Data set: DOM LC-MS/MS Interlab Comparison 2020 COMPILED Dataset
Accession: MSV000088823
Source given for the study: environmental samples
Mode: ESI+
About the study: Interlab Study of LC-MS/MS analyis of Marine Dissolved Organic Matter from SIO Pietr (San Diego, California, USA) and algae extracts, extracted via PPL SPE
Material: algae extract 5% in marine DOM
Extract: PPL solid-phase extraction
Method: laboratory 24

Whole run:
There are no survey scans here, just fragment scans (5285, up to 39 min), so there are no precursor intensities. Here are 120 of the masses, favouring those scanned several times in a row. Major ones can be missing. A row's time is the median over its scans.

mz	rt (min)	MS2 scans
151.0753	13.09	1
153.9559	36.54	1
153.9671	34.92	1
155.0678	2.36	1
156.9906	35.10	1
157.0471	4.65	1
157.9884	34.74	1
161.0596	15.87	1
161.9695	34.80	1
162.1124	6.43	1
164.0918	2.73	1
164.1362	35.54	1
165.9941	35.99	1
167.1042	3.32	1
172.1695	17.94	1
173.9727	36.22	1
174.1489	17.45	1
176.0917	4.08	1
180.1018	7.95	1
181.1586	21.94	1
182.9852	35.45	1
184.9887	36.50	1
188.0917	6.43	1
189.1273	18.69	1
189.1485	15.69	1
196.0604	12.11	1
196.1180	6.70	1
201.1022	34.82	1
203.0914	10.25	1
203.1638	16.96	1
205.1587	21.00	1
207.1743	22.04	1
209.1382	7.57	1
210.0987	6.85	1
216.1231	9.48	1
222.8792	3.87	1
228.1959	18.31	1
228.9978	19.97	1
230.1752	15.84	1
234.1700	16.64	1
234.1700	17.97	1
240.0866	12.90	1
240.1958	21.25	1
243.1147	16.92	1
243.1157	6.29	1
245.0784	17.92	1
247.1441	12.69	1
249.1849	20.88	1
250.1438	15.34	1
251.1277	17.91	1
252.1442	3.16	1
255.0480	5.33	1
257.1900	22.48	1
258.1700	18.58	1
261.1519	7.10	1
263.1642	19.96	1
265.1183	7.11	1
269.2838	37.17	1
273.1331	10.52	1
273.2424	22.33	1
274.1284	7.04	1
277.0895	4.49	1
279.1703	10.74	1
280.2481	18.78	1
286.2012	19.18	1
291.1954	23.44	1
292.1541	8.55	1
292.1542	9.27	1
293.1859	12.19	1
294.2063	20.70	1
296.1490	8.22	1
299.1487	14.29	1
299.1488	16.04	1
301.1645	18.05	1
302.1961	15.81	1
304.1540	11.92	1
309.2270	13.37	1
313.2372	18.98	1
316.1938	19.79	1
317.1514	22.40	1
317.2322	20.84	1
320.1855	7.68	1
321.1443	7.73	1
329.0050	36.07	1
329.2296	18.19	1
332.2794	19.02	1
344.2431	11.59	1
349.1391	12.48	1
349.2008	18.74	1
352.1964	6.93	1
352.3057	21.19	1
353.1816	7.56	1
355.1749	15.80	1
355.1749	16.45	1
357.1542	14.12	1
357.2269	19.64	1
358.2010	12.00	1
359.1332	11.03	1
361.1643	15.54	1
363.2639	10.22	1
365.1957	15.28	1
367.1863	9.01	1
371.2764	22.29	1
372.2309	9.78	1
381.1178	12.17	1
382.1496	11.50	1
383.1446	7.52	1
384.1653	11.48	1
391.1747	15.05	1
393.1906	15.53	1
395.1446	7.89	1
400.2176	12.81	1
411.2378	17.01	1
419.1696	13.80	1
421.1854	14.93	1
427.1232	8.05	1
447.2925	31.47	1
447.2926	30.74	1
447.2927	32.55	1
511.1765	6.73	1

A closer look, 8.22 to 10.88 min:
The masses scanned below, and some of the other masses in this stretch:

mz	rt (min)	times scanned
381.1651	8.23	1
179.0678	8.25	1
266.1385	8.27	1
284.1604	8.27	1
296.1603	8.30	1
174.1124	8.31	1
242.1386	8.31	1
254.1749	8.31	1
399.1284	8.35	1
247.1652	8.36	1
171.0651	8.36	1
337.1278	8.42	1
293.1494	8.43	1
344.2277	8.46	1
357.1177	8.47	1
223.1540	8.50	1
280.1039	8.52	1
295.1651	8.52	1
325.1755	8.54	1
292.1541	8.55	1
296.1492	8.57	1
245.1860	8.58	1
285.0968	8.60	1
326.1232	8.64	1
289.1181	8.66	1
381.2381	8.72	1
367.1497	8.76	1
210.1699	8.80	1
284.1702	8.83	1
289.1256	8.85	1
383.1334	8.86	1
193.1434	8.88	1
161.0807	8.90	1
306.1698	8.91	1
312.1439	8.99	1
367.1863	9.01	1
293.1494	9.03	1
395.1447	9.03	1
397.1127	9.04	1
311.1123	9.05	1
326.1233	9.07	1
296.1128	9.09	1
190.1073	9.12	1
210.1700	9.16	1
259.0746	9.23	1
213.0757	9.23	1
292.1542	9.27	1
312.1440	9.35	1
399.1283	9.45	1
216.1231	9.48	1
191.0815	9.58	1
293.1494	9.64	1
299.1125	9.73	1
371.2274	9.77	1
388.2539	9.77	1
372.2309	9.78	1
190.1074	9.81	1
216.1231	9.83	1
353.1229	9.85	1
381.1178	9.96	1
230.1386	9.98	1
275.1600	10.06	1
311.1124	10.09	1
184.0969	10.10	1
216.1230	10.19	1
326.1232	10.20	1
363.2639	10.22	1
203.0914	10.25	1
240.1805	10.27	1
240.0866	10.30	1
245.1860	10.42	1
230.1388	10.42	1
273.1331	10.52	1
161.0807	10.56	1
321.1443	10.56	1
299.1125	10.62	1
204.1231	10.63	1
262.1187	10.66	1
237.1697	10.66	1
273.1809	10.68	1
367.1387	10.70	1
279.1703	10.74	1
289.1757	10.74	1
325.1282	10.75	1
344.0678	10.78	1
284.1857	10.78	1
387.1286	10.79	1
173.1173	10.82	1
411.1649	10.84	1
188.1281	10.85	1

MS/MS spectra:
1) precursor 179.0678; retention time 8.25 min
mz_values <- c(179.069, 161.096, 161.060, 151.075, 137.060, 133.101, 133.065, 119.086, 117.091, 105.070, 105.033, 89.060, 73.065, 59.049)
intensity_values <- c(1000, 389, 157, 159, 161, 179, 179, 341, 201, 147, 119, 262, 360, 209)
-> Composition C8H12NaO3+; not identified further. This ion alone may not settle the call.

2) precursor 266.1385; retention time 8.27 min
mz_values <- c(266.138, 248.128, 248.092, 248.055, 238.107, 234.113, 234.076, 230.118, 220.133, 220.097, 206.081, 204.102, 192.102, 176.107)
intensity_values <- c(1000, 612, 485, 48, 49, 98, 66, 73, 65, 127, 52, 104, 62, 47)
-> Likely calcium adduct ion: CaC11H25NO2Na+. Estimated probability 0.70.

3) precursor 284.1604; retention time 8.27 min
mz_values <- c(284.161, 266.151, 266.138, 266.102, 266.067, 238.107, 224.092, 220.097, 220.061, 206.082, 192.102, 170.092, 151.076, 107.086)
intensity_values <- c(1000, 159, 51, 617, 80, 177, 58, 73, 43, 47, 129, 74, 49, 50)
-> By mass alone: 170.092 C7H12N3O2+, 151.076 C9H11O2+, 107.086 C8H11+. No confident formula. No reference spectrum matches.

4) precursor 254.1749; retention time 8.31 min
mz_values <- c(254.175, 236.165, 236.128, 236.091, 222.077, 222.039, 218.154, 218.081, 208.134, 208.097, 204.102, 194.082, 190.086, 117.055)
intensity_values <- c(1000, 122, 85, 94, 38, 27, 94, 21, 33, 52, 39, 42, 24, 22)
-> Composition C14H24NO3+; not identified further. This ion alone may not settle the call.

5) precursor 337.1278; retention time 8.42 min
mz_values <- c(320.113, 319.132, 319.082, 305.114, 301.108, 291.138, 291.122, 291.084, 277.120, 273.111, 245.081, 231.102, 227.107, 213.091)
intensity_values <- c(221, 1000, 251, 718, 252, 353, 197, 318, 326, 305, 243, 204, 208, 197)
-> Precursor loses 2 H2O to 301.108, CH2O2 to 291.122. No confident formula. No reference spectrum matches.

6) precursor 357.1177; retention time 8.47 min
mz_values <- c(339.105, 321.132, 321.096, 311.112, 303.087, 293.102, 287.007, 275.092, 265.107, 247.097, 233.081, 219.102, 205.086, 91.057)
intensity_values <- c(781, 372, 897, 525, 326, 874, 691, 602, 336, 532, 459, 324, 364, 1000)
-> Ion C16H21O9+, likely [M+H]+ of C16H20O9; structure open. Estimated probability 0.97.
Peak assignments: 205.086: C12H13O3+ | 219.102: C13H15O3+ | 233.081: C13H13O4+ | 247.097: C14H15O4+ | 265.107: C14H17O5+ | 275.092: C15H15O5+ | 293.102: C15H17O6+ | 303.087: C16H15O6+ | 311.112: C15H19O7+ | 321.096: C16H17O7+
Possible structures for C16H20O9 [M+H]+ (probability): Veranisatin B, COC(=O)C1(O)C2CC3(C(C)CCC3(O)C13COC3=O)C(O)C(=O)O2, p=0.10 | something else, p=0.90

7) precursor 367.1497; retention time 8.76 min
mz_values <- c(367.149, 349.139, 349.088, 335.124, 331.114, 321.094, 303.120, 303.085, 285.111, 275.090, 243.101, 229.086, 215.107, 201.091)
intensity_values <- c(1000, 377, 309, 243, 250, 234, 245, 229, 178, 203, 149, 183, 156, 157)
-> Composition C17H23N2O7+; not identified further. This ion alone may not settle the call. Estimated probability 0.94.
Peak assignments: 201.091: C13H13O2+ | 215.107: C14H15O2+ | 229.086: C14H13O3+ | 243.101: C15H15O3+ | 335.124: C16H19N2O6+ | 349.139: C17H21N2O6+ | 367.149: C17H23N2O7+ (precursor)

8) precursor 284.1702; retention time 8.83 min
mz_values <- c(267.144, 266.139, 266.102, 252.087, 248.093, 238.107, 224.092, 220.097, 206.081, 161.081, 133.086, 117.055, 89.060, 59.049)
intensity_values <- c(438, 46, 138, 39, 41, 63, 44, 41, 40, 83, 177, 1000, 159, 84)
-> Tentatively COC(=O)COCCOCCOCCOCCO (C11H22O7, [M+NH4]+). Estimated probability 0.66.
Peak assignments: 59.049: C3H7O+ | 89.060: C4H9O2+ | 117.055: C5H9O3+ | 133.086: C6H13O3+ | 267.144: C11H23O7+
Possible structures for C11H22O7 [M+NH4]+ (probability): COC(=O)COCCOCCOCCOCCO, p=0.66 | something else, p=0.34

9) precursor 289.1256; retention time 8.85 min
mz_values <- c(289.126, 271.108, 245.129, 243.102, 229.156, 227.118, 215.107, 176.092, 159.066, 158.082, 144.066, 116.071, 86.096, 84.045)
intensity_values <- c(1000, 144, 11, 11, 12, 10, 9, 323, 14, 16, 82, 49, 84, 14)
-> Appears at about the same time as scan 8, and together they fit one molecule, C11H22O7, as [M+NH4]+ there and [M+Na]+ here. From this scan alone: By mass alone: 144.066 C6H10NO3+, 116.071 C5H10NO2+, 86.096 C5H12N+. Often a marker: 86.096 (leucine or isoleucine immonium); isomers are possible. No confident formula. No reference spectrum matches.

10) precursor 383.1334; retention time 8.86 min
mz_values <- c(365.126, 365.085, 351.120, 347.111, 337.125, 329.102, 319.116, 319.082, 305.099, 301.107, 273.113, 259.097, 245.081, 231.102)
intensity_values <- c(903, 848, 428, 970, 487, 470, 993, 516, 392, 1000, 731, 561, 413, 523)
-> Ion C18H23O9+, likely [M+H]+ of C18H22O9; structure open. Estimated probability 0.95.
Peak assignments: 231.102: C14H15O3+ | 245.081: C14H13O4+ | 259.097: C15H15O4+ | 273.113: C16H17O4+ | 301.107: C17H17O5+ | 319.082: C16H15O7+ | 329.102: C18H17O6+

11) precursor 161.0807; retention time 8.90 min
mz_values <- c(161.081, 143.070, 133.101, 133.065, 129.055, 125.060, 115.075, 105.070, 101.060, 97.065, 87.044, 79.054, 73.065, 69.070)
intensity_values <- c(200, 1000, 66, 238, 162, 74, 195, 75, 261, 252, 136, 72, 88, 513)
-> Ion C7H13O4+, likely [M+H]+ of C7H12O4; structure open. Estimated probability 0.96.
Peak assignments: 69.070: C5H9+ | 73.065: C4H9O+ | 79.054: C6H7+ | 87.044: C4H7O2+ | 97.065: C6H9O+ | 101.060: C5H9O2+ | 115.075: C6H11O2+ | 125.060: C7H9O2+ | 129.055: C6H9O3+ | 143.070: C7H11O3+ | 161.081: C7H13O4+ (precursor)

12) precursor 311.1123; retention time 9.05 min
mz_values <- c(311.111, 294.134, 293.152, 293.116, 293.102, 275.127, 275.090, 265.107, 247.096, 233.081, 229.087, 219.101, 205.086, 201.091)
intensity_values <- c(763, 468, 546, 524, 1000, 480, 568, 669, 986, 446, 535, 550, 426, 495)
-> Composition C15H19O7+; not identified further. Estimated probability 1.00.
Peak assignments: 201.091: C13H13O2+ | 205.086: C12H13O3+ | 219.101: C13H15O3+ | 229.087: C14H13O3+ | 233.081: C13H13O4+ | 247.096: C14H15O4+ | 265.107: C14H17O5+ | 293.102: C15H17O6+ | 311.111: C15H19O7+ (precursor)

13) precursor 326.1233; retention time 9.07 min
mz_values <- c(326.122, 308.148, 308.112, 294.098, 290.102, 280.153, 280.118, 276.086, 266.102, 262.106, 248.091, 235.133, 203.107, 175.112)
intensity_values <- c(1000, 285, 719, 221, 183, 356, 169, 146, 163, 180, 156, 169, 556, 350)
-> Composition C15H20NO7+; not identified further. Estimated probability 0.99.
Peak assignments: 175.112: C12H15O+ | 203.107: C13H15O2+ | 235.133: C14H19O3+ | 266.102: C13H16NO5+ | 280.118: C14H18NO5+ | 290.102: C15H16NO5+ | 294.098: C14H16NO6+ | 308.112: C15H18NO6+ | 326.122: C15H20NO7+ (precursor)

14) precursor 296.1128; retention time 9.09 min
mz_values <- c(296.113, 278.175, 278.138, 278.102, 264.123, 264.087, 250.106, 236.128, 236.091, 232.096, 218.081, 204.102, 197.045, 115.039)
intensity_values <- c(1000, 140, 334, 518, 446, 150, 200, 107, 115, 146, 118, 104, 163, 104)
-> Composition C14H18NO6+; not identified further. Estimated probability 1.00.
Peak assignments: 115.039: C5H7O3+ | 197.045: C9H9O5+ | 204.102: C12H14NO2+ | 218.081: C12H12NO3+ | 232.096: C13H14NO3+ | 236.091: C12H14NO4+ | 264.087: C13H14NO5+ | 278.102: C14H16NO5+ | 296.113: C14H18NO6+ (precursor)

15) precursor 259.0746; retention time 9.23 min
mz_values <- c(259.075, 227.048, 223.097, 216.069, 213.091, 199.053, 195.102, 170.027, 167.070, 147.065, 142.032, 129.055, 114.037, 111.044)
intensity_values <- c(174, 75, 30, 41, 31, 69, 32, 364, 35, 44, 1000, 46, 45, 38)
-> Ion C10H15N2O4S+, likely [M+H]+ of C10H14N2O4S; structure open. Estimated probability 0.94. Likely class: Carboxylic acids and derivatives.
Peak assignments: 114.037: C5H8NS+ | 129.055: C6H9O3+ | 142.032: C6H8NOS+ | 147.065: C6H11O4+ | 170.027: C7H8NO2S+ | 199.053: C8H11N2O2S+ | 216.069: C9H14NO3S+ | 227.048: C9H11N2O3S+ | 259.075: C10H15N2O4S+ (precursor)

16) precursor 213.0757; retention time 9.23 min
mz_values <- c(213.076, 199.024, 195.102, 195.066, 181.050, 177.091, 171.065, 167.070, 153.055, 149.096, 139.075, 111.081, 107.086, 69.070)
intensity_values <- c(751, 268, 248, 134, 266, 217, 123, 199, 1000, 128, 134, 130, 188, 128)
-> Composition C10H13O5+; not identified further. Estimated probability 1.00.
Peak assignments: 69.070: C5H9+ | 107.086: C8H11+ | 111.081: C7H11O+ | 139.075: C8H11O2+ | 153.055: C8H9O3+ | 167.070: C9H11O3+ | 171.065: C8H11O4+ | 181.050: C9H9O4+ | 195.066: C10H11O4+ | 213.076: C10H13O5+ (precursor)

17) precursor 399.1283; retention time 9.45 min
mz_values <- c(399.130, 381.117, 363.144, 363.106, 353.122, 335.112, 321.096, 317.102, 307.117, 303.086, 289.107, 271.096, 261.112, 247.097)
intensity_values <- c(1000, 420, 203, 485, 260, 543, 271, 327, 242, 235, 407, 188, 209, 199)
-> Ion C18H23O10+, likely [M+H]+ of C18H22O10; structure open. Estimated probability 0.91.
Peak assignments: 247.097: C14H15O4+ | 261.112: C15H17O4+ | 271.096: C16H15O4+ | 289.107: C16H17O5+ | 303.086: C16H15O6+ | 317.102: C17H17O6+ | 321.096: C16H17O7+ | 335.112: C17H19O7+ | 381.117: C18H21O9+ | 399.130: C18H23O10+ (precursor)

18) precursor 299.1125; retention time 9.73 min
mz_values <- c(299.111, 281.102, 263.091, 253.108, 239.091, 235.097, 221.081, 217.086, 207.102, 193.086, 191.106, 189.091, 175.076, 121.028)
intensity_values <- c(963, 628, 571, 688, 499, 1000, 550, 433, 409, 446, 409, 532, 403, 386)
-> Ion C14H19O7+, likely [M+H]+ of C14H18O7; structure open. Estimated probability 0.93.
Peak assignments: 121.028: C7H5O2+ | 175.076: C11H11O2+ | 189.091: C12H13O2+ | 191.106: C12H15O2+ | 193.086: C11H13O3+ | 207.102: C12H15O3+ | 217.086: C13H13O3+ | 221.081: C12H13O4+ | 235.097: C13H15O4+ | 239.091: C12H15O5+ | 253.108: C13H17O5+ | 263.091: C14H15O5+ | 281.102: C14H17O6+ | 299.111: C14H19O7+ (precursor)

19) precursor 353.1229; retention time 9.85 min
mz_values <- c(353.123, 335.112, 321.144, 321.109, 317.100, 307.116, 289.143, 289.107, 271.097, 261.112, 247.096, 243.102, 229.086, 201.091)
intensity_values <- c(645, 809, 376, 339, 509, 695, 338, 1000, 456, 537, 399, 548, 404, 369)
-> Ion C17H21O8+, likely [M+H]+ of C17H20O8; structure open. Estimated probability 0.91.
Peak assignments: 201.091: C13H13O2+ | 229.086: C14H13O3+ | 243.102: C15H15O3+ | 247.096: C14H15O4+ | 261.112: C15H17O4+ | 271.097: C16H15O4+ | 289.107: C16H17O5+ | 335.112: C17H19O7+ | 353.123: C17H21O8+ (precursor)

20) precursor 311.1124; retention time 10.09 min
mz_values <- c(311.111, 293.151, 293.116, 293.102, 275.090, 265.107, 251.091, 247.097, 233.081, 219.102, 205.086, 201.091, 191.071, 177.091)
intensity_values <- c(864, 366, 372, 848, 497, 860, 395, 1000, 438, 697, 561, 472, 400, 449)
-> Ion C15H19O7+, likely [M+H]+ of C15H18O7; structure open. Estimated probability 0.77.
Peak assignments: 177.091: C11H13O2+ | 191.071: C11H11O3+ | 201.091: C13H13O2+ | 205.086: C12H13O3+ | 219.102: C13H15O3+ | 233.081: C13H13O4+ | 247.097: C14H15O4+ | 251.091: C13H15O5+ | 265.107: C14H17O5+ | 293.102: C15H17O6+ | 311.111: C15H19O7+ (precursor)

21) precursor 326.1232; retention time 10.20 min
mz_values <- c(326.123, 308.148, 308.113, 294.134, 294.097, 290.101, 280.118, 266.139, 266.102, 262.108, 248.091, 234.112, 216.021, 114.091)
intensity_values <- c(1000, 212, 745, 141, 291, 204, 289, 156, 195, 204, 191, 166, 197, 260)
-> Ion C15H20NO7+, likely [M+H]+ of C15H19NO7; structure open. Estimated probability 0.88.
Peak assignments: 114.091: C6H12NO+ | 234.112: C13H16NO3+ | 262.108: C14H16NO4+ | 266.102: C13H16NO5+ | 280.118: C14H18NO5+ | 294.097: C14H16NO6+ | 308.113: C15H18NO6+ | 326.123: C15H20NO7+ (precursor)

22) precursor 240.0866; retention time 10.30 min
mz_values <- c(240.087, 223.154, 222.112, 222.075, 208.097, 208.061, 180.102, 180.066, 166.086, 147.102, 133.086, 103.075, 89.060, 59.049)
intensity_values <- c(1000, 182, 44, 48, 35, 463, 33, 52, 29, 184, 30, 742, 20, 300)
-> Composition C11H14NO5+; not identified further. Estimated probability 0.99.
Peak assignments: 59.049: C3H7O+ | 103.075: C5H11O2+ | 180.066: C9H10NO3+ | 208.061: C10H10NO4+ | 240.087: C11H14NO5+ (precursor)

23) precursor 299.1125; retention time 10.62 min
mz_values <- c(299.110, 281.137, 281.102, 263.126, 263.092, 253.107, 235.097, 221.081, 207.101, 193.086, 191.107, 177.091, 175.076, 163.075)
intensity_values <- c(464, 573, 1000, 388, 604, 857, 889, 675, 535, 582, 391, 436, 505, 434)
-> Ion C14H19O7+, likely [M+H]+ of C14H18O7; structure open. Estimated probability 0.85.
Peak assignments: 163.075: C10H11O2+ | 175.076: C11H11O2+ | 177.091: C11H13O2+ | 191.107: C12H15O2+ | 193.086: C11H13O3+ | 207.101: C12H15O3+ | 221.081: C12H13O4+ | 235.097: C13H15O4+ | 253.107: C13H17O5+ | 263.092: C14H15O5+ | 281.102: C14H17O6+ | 299.110: C14H19O7+ (precursor)

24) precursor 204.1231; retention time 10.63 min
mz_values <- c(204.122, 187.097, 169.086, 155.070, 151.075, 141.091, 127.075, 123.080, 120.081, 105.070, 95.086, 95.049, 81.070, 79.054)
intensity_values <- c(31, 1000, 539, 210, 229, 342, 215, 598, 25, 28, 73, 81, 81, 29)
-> Level 3: related to the [M+NH4]+ ion of gamma-Octanolactone, CCCCC1CCC(=O)O1, with +CO2 (+43.9898 Da). Likely C9H14O4, observed as [M+NH4]+. The link is tentative.
Peak assignments: 79.054: C6H7+ | 81.070: C6H9+ | 127.075: C7H11O2+ | 141.091: C8H13O2+ | 151.075: C9H11O2+ | 169.086: C9H13O3+ | 187.097: C9H15O4+ | 204.122: C9H18NO4+ (precursor)

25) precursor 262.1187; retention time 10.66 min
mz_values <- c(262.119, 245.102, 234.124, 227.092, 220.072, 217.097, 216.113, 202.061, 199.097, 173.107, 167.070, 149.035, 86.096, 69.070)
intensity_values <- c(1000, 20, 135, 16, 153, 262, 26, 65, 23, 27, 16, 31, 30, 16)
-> [M+H]+ of Imazapyr (C13H15N3O3); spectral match. CC(C)C1(C)N=C(c2ncccc2C(=O)O)NC1=O.
Peak assignments: 69.070: C5H9+ | 86.096: C5H12N+ | 149.035: C7H5N2O2+ | 173.107: C11H13N2+ | 202.061: C10H8N3O2+ | 216.113: C12H14N3O+ | 217.097: C12H13N2O2+ | 220.072: C10H10N3O3+ | 234.124: C12H16N3O2+ | 262.119: C13H16N3O3+ (precursor)

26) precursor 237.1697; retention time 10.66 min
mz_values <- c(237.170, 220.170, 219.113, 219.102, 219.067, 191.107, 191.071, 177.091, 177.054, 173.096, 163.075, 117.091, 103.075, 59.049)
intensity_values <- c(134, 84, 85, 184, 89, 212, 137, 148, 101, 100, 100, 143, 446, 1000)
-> Ion C11H25O5+, likely [M+H]+ of C11H24O5; structure open. Estimated probability 0.98. Likely class: Organooxygen compounds.
Peak assignments: 59.049: C3H7O+ | 103.075: C5H11O2+ | 117.091: C6H13O2+ | 237.170: C11H25O5+ (precursor)

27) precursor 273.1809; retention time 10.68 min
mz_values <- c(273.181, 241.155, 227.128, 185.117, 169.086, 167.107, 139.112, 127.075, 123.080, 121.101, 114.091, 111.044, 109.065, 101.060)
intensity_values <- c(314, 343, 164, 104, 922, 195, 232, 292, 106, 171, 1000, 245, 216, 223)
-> Ion C13H25N2O4+, likely [M+H]+ of C13H24N2O4; structure open. Estimated probability 0.96. Likely class: Fatty Acyls.
Peak assignments: 101.060: C5H9O2+ | 109.065: C7H9O+ | 111.044: C6H7O2+ | 114.091: C6H12NO+ | 121.101: C9H13+ | 123.080: C8H11O+ | 127.075: C7H11O2+ | 139.112: C9H15O+ | 167.107: C10H15O2+ | 169.086: C9H13O3+ | 185.117: C10H17O3+ | 227.128: C12H19O4+ | 241.155: C12H21N2O3+ | 273.181: C13H25N2O4+ (precursor)

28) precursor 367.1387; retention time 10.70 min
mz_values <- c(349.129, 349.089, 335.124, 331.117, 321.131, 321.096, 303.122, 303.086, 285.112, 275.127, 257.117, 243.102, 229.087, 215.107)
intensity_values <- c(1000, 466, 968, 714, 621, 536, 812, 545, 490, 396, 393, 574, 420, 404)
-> Ion C18H23O8+, likely [M+H]+ of C18H22O8; structure open. Estimated probability 0.97.
Peak assignments: 215.107: C14H15O2+ | 229.087: C14H13O3+ | 243.102: C15H15O3+ | 257.117: C16H17O3+ | 275.127: C16H19O4+ | 285.112: C17H17O4+ | 303.086: C16H15O6+ | 321.096: C16H17O7+ | 349.129: C18H21O7+

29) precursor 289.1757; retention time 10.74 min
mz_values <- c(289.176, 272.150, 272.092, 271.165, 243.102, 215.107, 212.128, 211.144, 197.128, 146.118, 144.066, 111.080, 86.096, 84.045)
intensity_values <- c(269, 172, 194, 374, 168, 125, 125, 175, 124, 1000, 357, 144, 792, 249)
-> Ion C13H25N2O5+, likely [M+H]+ of C13H24N2O5; structure open. Estimated probability 0.95. Likely class: Carboxylic acids and derivatives.
Peak assignments: 84.045: C4H6NO+ | 86.096: C5H12N+ | 111.080: C7H11O+ | 144.066: C6H10NO3+ | 146.118: C7H16NO2+ | 211.144: C11H19N2O2+ | 212.128: C11H18NO3+ | 271.165: C13H23N2O4+ | 272.150: C13H22NO5+ | 289.176: C13H25N2O5+ (precursor)

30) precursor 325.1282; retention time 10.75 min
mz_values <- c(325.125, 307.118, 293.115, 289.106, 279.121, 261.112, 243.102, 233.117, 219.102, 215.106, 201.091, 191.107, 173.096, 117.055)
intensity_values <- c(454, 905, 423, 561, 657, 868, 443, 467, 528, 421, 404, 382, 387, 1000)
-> Ion C16H21O7+, likely [M+H]+ of C16H20O7; structure open. Estimated probability 0.87.
Peak assignments: 117.055: C5H9O3+ | 173.096: C12H13O+ | 191.107: C12H15O2+ | 201.091: C13H13O2+ | 215.106: C14H15O2+ | 219.102: C13H15O3+ | 233.117: C14H17O3+ | 243.102: C15H15O3+ | 261.112: C15H17O4+ | 307.118: C16H19O6+ | 325.125: C16H21O7+ (precursor)

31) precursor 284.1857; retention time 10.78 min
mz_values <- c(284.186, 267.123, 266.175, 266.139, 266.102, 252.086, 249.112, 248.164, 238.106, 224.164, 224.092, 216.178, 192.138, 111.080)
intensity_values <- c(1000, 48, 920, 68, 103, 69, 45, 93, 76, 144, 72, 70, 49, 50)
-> Composition C15H26NO4+; not identified further. Estimated probability 1.00.
Peak assignments: 111.080: C7H11O+ | 192.138: C12H18NO+ | 224.164: C13H22NO2+ | 248.164: C15H22NO2+ | 266.175: C15H24NO3+ | 284.186: C15H26NO4+ (precursor)

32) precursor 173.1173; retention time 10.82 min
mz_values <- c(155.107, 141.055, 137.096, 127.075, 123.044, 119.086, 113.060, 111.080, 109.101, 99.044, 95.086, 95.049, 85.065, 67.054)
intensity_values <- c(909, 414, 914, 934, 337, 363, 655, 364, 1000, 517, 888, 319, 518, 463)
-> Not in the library, but it fragments like gamma-Decalactone (CCCCCCC1CCC(=O)O1) offset by +1.9793 = +O -CH2. Ion C9H17O3+, neutral C9H16O3. Treat the relationship as a lead only.
Peak assignments: 67.054: C5H7+ | 85.065: C5H9O+ | 95.049: C6H7O+ | 95.086: C7H11+ | 99.044: C5H7O2+ | 109.101: C8H13+ | 111.080: C7H11O+ | 113.060: C6H9O2+ | 119.086: C9H11+ | 127.075: C7H11O2+ | 137.096: C9H13O+ | 155.107: C9H15O2+

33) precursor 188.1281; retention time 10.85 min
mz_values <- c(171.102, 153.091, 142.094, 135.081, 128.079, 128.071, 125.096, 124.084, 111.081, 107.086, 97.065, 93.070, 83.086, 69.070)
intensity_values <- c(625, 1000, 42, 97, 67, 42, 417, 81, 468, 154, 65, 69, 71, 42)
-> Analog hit: gamma-Octanolactone | CCCCC1CCC(=O)O1 | [M+NH4]+ | delta +27.9949 | +CO. That gives C9H14O3 ([M+NH4]+). Treat the relationship as a lead only.
Peak assignments: 69.070: C5H9+ | 83.086: C6H11+ | 97.065: C6H9O+ | 107.086: C8H11+ | 111.081: C7H11O+ | 125.096: C8H13O+ | 128.071: C6H10NO2+ | 135.081: C9H11O+ | 153.091: C9H13O2+ | 171.102: C9H15O3+

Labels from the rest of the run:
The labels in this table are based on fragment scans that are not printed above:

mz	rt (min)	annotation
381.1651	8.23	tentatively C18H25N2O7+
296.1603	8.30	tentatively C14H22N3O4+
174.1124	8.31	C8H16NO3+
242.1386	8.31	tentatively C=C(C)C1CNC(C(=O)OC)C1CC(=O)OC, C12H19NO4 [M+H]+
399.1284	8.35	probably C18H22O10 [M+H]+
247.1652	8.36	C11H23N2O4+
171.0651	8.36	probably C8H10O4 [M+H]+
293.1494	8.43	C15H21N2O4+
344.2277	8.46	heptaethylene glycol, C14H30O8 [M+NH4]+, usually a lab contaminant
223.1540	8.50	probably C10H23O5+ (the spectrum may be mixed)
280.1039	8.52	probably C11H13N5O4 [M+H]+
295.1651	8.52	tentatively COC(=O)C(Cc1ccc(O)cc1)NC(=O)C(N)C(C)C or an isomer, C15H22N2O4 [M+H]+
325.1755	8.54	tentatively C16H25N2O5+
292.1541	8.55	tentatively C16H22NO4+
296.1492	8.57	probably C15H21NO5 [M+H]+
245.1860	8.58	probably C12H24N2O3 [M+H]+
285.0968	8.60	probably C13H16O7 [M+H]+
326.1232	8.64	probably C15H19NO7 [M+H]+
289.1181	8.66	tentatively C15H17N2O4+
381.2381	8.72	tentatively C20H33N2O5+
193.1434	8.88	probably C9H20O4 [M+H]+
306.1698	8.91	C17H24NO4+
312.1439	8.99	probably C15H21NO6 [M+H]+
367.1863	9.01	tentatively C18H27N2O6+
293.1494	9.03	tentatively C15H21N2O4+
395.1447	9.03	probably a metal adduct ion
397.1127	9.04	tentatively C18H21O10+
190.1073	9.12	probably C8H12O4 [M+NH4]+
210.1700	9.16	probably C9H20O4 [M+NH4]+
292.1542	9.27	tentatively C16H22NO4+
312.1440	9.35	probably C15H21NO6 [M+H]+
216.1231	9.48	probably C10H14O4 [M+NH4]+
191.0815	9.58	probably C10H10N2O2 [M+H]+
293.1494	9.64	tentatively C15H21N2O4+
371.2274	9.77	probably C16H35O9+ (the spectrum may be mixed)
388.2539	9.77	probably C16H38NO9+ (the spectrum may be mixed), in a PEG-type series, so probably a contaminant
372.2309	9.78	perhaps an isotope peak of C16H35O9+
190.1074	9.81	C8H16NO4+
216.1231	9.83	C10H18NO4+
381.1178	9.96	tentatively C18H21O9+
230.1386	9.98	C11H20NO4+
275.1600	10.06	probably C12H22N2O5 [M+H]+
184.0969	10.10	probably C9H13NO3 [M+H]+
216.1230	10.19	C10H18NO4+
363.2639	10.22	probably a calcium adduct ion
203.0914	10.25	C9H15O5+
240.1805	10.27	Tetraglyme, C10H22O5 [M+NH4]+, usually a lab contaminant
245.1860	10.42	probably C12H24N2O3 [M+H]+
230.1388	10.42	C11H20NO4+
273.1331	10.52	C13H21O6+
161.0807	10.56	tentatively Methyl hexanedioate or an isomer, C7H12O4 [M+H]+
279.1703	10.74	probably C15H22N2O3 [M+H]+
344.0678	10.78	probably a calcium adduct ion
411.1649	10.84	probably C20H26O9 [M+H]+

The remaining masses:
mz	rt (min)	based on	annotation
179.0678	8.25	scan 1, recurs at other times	probably C8H12NaO3+ (perhaps background, or a peak's tail)
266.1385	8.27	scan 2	probably a calcium adduct ion
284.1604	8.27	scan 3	unassigned
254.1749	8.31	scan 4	probably C14H24NO3+
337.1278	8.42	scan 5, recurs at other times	unassigned (perhaps background, or a peak's tail)
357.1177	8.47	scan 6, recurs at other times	probably C16H20O9 [M+H]+ (perhaps background, or a peak's tail)
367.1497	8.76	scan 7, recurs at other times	probably C17H23N2O7+ (perhaps background, or a peak's tail)
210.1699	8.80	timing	probably [M+NH4]+ of the molecule that gives 193.1434 (C9H20O4)
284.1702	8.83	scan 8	tentatively COC(=O)COCCOCCOCCOCCO, C11H22O7 [M+NH4]+, usually a lab contaminant
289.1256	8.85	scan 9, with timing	probably [M+Na]+ of the molecule that gives 284.1702 (tentatively COC(=O)COCCOCCOCCOCCO), usually a lab contaminant
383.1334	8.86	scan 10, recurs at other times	probably C18H22O9 [M+H]+ (perhaps background, or a peak's tail)
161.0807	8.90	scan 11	probably C7H12O4 [M+H]+
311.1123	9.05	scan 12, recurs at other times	C15H19O7+ (perhaps background, or a peak's tail)
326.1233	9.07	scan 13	C15H20NO7+
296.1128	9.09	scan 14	C14H18NO6+
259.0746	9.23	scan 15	probably C10H14N2O4S [M+H]+
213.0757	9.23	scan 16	C10H13O5+
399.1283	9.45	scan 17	probably C18H22O10 [M+H]+
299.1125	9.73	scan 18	probably C14H18O7 [M+H]+
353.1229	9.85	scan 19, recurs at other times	probably C17H20O8 [M+H]+ (perhaps background, or a peak's tail)
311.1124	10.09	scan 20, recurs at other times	probably C15H18O7 [M+H]+ (perhaps background, or a peak's tail)
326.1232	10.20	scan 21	probably C15H19NO7 [M+H]+
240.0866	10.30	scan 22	C11H14NO5+
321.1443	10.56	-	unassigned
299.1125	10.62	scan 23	probably C14H18O7 [M+H]+
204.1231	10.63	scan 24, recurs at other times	probably C9H14O4 [M+NH4]+ (perhaps background, or a peak's tail)
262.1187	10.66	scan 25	putatively Imazapyr, C13H15N3O3 [M+H]+
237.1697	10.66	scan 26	probably C11H24O5 [M+H]+
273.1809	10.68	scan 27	probably C13H24N2O4 [M+H]+
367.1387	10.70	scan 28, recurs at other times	probably C18H22O8 [M+H]+ (perhaps background, or a peak's tail)
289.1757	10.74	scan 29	probably C13H24N2O5 [M+H]+
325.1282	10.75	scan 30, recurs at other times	probably C16H20O7 [M+H]+ (perhaps background, or a peak's tail)
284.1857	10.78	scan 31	C15H26NO4+
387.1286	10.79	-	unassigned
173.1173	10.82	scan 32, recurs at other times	C9H17O3+ (perhaps background, or a peak's tail)
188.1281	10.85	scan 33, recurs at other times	probably C9H14O3 [M+NH4]+ (perhaps background, or a peak's tail)

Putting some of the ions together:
- At 8.83 min, 2 masses probably come from one molecule, tentatively COC(=O)COCCOCCOCCOCCO (C11H22O7), usually a lab contaminant: 284.1702 [M+NH4]+ and 289.1256 [M+Na]+.
- At 8.88 min, 2 masses probably come from one molecule, C9H20O4: 193.1434 [M+H]+ and 210.1699 [M+NH4]+.